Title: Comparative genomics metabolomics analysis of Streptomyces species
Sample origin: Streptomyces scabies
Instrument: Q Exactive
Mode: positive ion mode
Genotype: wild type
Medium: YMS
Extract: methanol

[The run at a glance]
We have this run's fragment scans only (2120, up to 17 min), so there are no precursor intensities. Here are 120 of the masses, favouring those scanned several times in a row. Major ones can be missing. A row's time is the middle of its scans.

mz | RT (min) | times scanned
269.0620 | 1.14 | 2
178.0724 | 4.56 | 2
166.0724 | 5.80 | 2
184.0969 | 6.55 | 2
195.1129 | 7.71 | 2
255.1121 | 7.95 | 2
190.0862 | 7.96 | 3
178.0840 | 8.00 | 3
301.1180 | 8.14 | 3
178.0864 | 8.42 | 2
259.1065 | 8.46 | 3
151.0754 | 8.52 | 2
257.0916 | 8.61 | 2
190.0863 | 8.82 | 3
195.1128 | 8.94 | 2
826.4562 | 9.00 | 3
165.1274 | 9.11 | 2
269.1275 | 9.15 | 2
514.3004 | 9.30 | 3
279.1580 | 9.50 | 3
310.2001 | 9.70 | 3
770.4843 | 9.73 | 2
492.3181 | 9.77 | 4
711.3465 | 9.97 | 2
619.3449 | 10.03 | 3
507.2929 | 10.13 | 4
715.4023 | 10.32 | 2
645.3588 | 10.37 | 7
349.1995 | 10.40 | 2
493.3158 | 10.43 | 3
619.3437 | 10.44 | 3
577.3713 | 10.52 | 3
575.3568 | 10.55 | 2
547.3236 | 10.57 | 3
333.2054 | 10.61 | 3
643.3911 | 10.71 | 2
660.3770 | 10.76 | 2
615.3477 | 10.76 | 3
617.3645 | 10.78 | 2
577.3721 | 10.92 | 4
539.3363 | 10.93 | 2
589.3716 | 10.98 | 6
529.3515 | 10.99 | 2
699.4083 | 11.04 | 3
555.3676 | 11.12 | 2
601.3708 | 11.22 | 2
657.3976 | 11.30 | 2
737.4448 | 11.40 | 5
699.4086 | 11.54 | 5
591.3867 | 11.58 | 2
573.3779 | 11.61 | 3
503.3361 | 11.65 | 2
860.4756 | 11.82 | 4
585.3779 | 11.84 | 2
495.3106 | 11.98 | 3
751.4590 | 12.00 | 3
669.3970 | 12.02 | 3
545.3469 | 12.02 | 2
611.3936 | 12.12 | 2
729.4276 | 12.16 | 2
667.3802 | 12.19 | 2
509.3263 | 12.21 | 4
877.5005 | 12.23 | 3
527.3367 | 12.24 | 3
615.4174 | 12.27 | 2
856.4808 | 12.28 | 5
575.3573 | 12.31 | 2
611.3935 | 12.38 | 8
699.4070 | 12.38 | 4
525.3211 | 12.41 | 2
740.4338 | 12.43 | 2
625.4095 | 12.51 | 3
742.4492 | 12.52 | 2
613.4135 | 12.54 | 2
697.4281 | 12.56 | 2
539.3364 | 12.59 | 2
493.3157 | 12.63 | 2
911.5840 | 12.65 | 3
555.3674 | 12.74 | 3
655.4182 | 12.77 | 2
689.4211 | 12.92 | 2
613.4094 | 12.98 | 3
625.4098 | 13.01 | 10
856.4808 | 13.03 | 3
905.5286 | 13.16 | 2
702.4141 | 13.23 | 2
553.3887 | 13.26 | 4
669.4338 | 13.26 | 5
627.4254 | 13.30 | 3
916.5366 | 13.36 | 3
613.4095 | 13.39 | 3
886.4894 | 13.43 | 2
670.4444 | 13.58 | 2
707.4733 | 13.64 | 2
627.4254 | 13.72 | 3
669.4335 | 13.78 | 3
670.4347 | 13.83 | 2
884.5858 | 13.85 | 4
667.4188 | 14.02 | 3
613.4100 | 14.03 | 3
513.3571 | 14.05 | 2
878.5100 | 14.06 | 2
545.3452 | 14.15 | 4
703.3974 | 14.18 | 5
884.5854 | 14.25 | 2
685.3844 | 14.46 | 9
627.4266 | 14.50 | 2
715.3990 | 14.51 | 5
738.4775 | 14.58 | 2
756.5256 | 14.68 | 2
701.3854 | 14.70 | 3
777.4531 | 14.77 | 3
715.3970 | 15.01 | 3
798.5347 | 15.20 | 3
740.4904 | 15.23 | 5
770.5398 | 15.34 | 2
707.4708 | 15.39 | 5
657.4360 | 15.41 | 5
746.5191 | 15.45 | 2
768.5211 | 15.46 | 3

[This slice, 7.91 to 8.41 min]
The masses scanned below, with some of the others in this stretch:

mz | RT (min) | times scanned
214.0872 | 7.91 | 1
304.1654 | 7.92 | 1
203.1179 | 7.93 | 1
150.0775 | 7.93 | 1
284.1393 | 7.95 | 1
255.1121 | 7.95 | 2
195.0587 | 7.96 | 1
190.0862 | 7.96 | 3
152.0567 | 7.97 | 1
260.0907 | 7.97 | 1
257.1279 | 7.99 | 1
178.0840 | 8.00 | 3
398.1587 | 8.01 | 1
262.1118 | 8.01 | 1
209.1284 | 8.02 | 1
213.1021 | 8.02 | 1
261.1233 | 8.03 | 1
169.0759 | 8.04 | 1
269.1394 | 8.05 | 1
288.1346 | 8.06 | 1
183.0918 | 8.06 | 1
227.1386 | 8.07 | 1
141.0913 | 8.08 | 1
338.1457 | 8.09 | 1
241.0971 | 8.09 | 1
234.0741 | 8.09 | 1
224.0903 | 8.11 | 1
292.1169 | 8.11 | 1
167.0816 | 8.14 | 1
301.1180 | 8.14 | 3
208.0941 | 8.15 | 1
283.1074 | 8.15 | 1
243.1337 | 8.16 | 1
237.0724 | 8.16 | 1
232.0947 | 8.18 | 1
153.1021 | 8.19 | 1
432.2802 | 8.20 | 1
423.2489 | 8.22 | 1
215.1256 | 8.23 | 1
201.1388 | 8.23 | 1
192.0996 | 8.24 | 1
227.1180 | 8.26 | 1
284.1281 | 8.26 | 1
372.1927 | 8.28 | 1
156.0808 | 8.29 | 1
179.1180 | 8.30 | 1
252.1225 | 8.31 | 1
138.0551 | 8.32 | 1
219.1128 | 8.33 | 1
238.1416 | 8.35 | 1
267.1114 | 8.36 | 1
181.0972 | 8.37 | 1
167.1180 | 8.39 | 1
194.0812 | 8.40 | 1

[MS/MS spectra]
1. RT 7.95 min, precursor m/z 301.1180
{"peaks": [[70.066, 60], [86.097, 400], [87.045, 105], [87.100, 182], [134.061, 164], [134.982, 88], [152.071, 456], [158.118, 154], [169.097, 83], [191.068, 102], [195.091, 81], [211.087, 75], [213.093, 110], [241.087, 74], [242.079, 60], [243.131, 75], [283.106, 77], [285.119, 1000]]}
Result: Best ion formula, uncertain: C16H17N2O4+.

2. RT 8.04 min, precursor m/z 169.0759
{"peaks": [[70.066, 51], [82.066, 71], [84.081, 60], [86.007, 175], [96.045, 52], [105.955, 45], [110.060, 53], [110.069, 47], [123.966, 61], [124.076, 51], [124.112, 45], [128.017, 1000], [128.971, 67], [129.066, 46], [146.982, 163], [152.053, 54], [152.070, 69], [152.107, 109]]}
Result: Best ion formula, uncertain: C11H9N2+. Possibly formed in the source. Much of the strong signal is not assigned to this ion.

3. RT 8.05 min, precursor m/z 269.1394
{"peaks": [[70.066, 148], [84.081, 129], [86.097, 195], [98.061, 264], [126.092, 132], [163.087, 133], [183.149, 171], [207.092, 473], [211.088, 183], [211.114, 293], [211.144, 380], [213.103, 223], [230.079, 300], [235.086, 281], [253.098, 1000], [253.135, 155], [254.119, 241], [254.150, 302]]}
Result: Low-mass fragments fit 163.087 C9H11N2O+, 126.092 C7H12NO+, 98.061 C5H8NO+, 86.097 C5H12N+, 84.081 C5H10N+. Possible markers: 86.097 (leucine or isoleucine immonium). No confident formula. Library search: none.

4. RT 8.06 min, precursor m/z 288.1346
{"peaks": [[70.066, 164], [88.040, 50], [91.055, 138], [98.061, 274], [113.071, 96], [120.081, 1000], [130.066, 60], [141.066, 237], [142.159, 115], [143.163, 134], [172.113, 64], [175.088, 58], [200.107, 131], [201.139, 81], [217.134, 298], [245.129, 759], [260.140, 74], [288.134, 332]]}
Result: Precursor loses HNCO to 245.129. Best ion formula, uncertain: C15H18N3O3+.

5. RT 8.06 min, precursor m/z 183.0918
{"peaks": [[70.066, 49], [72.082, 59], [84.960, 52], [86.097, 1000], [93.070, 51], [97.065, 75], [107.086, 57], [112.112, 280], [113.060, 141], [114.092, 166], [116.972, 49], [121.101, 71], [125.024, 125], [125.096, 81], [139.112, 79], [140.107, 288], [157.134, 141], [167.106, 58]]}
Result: Best ion formula, uncertain: C12H11N2+. The call may need more than this one scan. Much of the strong signal is not assigned to this ion.

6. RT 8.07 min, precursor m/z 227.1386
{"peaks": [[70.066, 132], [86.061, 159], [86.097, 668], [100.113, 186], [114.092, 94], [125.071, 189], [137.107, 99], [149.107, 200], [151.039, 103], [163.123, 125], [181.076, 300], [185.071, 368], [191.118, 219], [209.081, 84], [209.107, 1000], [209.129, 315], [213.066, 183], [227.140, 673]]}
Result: Precursor loses H2O to 209.129, 2 H2O to 191.118, CH2O2 + H2O to 163.123. Ion C11H19N2O3+, likely [M+H]+ of C11H18N2O3; structure open. This scan alone may not settle the call.

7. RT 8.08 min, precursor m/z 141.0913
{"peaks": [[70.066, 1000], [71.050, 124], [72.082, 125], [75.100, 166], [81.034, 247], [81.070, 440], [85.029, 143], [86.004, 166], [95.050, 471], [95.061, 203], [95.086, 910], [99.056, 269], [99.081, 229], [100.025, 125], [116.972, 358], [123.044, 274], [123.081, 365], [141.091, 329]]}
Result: Precursor loses H2O to 123.081, CH2O2 to 95.086, C2H6O to 95.050, C2H4O2 to 81.070. Low-mass fragments fit 123.081 C8H11O+, 99.056 C4H7N2O+, 95.086 C7H11+, 95.050 C6H7O+, 81.070 C6H9+. No confident formula. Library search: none.

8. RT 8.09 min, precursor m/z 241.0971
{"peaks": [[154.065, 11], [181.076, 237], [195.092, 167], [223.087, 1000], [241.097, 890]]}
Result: Precursor loses H2O to 223.087, CH2O2 to 195.092, C2H4O2 to 181.076. Ion C14H13N2O2+, likely [M+H]+ of C14H12N2O2; structure open.
Ranked candidates for C14H12N2O2 [M+H]+: O=C(O)CCc1nccc2c1[nH]c1ccccc12: 15%; something else: 85%

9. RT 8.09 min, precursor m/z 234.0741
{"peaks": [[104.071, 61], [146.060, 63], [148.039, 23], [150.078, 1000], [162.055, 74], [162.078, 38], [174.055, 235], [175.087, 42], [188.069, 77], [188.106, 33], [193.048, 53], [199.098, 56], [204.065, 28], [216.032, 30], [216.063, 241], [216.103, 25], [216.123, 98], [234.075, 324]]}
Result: Precursor loses H2O to 216.063. Low-mass fragments fit 150.078 C6H8N5+, 104.071 C4H10NO2+. No confident formula. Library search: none.

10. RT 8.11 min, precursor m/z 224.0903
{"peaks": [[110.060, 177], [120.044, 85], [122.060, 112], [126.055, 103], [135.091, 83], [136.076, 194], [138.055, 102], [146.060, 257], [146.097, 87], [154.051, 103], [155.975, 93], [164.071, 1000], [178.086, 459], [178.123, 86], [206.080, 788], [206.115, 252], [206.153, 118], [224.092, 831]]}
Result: Precursor loses H2O to 206.080, CH2O2 to 178.086, C2H4O2 to 164.071. Ion C11H14NO4+, likely [M+H]+ of C11H13NO4; structure open.

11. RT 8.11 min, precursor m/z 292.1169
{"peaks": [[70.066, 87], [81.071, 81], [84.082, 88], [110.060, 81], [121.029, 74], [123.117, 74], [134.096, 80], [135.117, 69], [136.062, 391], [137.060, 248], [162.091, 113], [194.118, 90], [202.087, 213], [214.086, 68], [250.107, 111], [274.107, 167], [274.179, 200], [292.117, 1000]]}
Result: Precursor loses H2O to 274.107, C2H2O to 250.107. Best ion formula, uncertain: C15H18NO5+. This scan alone may not settle the call.

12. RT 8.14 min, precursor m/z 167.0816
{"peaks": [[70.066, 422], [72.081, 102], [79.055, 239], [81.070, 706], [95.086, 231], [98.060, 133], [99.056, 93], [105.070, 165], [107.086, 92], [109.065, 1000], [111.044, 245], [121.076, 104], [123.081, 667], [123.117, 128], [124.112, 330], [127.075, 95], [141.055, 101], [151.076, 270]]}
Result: Precursor loses CH2O2 to 121.076. Best ion formula, uncertain: C8H11N2O2+.

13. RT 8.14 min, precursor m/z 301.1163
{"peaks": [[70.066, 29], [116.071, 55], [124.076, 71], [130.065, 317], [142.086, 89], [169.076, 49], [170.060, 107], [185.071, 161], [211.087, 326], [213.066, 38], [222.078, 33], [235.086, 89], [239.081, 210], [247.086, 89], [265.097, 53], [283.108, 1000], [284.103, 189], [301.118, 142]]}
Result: Low-mass fragments fit 142.086 C7H12NO2+, 130.065 C9H8N+, 124.076 C7H10NO+, 116.071 C5H10NO2+. Possible markers: 130.065 (indole methylene). No confident formula. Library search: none.

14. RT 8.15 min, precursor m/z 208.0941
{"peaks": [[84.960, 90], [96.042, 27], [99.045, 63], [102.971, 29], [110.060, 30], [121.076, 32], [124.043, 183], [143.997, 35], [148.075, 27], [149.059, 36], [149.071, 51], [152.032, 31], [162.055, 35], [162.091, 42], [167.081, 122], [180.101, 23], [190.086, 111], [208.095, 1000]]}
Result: Precursor loses C4H8 to 152.032. Low-mass fragments fit 167.081 C8H11N2O2+, 149.071 C8H9N2O+, 110.060 C6H8NO+, 99.045 C5H7O2+. No confident formula. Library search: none.

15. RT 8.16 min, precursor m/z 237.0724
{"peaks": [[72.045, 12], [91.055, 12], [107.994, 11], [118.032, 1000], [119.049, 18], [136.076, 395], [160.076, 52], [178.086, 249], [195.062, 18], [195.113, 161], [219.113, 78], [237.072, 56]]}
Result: Candidate ion formulas, none certain: C8H17N2O2S2+, score 0.33. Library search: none.

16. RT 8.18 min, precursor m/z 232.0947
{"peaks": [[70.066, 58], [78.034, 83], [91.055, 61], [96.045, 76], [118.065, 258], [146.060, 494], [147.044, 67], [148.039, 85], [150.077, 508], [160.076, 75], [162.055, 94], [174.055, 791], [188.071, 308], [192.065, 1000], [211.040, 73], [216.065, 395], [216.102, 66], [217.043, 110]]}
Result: Best ion formula, uncertain: C11H15NNaO3+. This ion alone may not settle the call.

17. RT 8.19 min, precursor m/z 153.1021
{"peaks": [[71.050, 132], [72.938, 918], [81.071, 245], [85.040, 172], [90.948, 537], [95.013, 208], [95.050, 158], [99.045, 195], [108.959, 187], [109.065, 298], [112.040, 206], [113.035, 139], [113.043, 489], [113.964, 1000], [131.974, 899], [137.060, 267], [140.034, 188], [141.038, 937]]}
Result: Precursor loses C5H8 to 85.040. Best ion formula, uncertain: C8H13N2O+. The call may need more than this one scan. Much of the strong signal is not assigned to this ion.

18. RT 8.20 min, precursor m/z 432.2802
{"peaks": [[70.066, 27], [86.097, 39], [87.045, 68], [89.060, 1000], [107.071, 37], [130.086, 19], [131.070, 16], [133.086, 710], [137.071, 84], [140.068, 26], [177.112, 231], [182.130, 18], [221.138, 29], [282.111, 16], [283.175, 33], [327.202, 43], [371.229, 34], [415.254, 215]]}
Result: Precursor loses NH3 to 415.254. Likely Nonaethylene glycol, OCCOCCOCCOCCOCCOCCOCCOCCOCCO (C18H38O10, [M+NH4]+).
Ranked candidates for C18H38O10 [M+NH4]+: Nonaethylene glycol, OCCOCCOCCOCCOCCOCCOCCOCCOCCO: 87%; something else: 13%

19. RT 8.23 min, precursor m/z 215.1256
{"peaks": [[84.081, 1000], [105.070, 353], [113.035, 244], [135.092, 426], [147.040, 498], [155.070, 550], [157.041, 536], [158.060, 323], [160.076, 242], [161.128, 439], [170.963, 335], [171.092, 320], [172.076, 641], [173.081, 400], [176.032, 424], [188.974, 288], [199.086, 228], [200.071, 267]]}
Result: Low-mass fragments fit 161.128 C7H17N2O2+, 155.070 C8H11O3+, 135.092 C8H11N2+, 84.081 C5H10N+. Possible markers: 84.081 (lysine or pipecolate immonium). No confident formula. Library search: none.

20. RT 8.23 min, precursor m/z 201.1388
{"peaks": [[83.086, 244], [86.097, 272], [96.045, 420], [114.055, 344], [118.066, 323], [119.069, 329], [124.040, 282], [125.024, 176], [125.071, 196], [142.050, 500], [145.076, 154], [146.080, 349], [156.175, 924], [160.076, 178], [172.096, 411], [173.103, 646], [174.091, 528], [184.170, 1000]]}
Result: Precursor loses C4H8 to 145.076. Low-mass fragments fit 145.076 C9H9N2+, 118.066 C8H8N+. No confident formula. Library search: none.

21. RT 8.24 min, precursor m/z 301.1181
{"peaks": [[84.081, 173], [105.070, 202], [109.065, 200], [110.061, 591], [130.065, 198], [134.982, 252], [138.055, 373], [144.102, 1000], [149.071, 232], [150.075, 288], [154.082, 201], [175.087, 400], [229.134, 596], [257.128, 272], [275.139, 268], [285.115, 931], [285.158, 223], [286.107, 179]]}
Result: Precursor loses CO2 to 257.128. Composition C16H17N2O4+; not identified further. This scan alone may not settle the call.

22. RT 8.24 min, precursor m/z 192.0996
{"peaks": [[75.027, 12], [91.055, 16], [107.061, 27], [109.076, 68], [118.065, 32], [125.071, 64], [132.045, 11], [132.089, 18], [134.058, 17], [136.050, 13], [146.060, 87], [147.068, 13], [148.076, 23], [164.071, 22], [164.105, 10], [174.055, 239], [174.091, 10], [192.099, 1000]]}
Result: Low-mass fragments fit 136.050 C6H6N3O+, 125.071 C6H9N2O+, 118.065 C8H8N+. No confident formula. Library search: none.

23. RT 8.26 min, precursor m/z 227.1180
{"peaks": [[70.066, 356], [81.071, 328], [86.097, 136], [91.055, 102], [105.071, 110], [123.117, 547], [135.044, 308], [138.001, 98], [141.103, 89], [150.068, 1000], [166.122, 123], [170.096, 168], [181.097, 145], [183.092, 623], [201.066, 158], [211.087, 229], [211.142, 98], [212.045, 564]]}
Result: Best ion formula, uncertain: C14H15N2O+. This scan alone may not settle the call.

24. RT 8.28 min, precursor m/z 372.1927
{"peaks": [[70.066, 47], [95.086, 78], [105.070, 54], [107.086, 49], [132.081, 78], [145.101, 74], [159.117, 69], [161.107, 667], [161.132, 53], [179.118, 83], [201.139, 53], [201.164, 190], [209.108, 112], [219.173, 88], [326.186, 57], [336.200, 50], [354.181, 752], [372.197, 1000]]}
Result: Low-mass fragments fit 161.107 C10H13N2+, 159.117 C12H15+, 145.101 C11H13+, 132.081 C9H10N+, 105.070 C8H9+. Candidate ion formulas, none certain: C20H26N3O4+, score 0.62. The first would be C20H25N3O4 as [M+H]+. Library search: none.

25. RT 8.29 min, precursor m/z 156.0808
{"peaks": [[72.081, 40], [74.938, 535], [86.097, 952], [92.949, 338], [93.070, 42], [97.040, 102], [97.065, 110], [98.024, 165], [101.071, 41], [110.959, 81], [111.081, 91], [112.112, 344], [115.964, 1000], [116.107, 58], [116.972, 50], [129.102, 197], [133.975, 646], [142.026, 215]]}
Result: No confident formula. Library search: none.

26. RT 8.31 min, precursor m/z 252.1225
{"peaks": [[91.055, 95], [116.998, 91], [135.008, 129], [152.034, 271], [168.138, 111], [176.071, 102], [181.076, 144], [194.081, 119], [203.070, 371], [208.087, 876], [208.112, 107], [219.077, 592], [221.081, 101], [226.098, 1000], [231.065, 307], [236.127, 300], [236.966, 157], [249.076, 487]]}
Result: Likely calcium adduct ion: CaC7H22N3O4+.

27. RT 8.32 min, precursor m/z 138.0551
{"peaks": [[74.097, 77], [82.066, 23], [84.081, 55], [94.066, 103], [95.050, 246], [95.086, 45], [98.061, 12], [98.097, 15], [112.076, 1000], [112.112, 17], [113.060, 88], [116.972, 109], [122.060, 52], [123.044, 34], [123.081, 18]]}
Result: Precursor loses HNCO to 95.050, CO2 to 94.066. Best ion formula, uncertain: C7H8NO2+. Much of the strong signal is not assigned to this ion.

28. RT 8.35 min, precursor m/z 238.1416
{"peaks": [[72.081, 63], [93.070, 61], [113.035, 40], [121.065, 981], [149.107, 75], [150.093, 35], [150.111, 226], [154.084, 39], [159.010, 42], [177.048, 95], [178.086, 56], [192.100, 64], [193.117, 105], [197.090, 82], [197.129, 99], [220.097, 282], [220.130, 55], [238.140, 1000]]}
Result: No confident formula. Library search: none.

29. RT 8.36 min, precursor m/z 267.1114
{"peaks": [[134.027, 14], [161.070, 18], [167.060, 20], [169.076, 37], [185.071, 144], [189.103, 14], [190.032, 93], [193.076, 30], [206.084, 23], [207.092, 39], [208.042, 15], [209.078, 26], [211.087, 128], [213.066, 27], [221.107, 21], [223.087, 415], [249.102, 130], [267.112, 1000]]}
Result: Precursor loses H2O to 249.102. Candidate ion formulas, none certain: C8H19N4O4S+, score 0.35. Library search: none.

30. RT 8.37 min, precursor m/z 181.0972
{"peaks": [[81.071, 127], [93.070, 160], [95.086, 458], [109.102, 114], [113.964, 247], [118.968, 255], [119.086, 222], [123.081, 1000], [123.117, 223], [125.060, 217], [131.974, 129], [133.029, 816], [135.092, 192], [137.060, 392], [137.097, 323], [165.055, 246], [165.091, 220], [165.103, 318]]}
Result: Precursor loses CH2O2 to 135.092. Best ion formula, uncertain: C9H13N2O2+.

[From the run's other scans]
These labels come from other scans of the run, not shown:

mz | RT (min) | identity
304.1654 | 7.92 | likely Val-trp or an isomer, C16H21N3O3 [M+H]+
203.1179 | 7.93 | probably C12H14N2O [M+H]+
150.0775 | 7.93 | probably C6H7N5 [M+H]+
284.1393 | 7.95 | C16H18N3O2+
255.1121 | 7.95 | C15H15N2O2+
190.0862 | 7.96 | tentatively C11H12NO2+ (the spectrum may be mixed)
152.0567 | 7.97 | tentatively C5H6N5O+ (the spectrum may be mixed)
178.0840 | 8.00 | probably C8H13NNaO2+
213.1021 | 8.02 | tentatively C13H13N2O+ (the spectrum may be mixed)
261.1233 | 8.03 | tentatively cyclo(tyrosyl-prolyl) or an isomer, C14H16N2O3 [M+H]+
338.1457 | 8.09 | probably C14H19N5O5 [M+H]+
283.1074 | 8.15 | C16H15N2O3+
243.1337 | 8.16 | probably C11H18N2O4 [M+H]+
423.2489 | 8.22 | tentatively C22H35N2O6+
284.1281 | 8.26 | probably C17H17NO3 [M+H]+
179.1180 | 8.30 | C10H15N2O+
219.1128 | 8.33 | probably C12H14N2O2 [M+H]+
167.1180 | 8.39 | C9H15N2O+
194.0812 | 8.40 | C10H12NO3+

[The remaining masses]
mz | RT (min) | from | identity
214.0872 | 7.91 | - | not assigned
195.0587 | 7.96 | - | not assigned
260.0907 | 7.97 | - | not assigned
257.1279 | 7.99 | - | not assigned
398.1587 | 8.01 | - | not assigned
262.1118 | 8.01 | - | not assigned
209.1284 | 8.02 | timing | probably [M+H-H2O]+ of the molecule that gives 227.1386 (C11H18N2O3)
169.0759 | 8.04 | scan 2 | tentatively C11H9N2+ (the spectrum may be mixed)
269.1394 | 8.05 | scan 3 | not assigned
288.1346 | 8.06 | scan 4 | tentatively C15H18N3O3+
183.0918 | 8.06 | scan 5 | tentatively C12H11N2+ (the spectrum may be mixed)
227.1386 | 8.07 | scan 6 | probably C11H18N2O3 [M+H]+
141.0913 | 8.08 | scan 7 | not assigned
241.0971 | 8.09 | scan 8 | probably C14H12N2O2 [M+H]+
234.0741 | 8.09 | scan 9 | not assigned
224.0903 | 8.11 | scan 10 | probably C11H13NO4 [M+H]+
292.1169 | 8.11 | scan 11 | tentatively C15H18NO5+
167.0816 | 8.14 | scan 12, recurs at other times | tentatively C8H11N2O2+ (perhaps background, or a peak's tail)
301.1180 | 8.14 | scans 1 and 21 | tentatively C16H17N2O4+
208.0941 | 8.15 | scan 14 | not assigned
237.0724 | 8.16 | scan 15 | not assigned
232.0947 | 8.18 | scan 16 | tentatively C11H15NNaO3+
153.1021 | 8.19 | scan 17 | tentatively C8H13N2O+ (the spectrum may be mixed)
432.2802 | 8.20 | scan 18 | likely Nonaethylene glycol, C18H38O10 [M+NH4]+, usually a lab contaminant
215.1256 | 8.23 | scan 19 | not assigned
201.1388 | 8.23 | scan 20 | not assigned
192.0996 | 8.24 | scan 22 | not assigned
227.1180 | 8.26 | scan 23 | tentatively C14H15N2O+
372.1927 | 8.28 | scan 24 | not assigned
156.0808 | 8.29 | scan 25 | not assigned
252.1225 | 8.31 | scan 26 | probably a calcium adduct ion
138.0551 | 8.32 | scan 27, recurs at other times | tentatively C7H8NO2+ (the spectrum may be mixed) (perhaps background, or a peak's tail)
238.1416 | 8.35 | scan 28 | not assigned
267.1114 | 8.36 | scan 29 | not assigned
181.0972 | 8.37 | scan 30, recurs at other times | tentatively C9H13N2O2+ (perhaps background, or a peak's tail)

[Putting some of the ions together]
- At 8.07 min, 2 masses probably come from one molecule, C11H18N2O3: 227.1386 [M+H]+ and 209.1284 [M+H-H2O]+.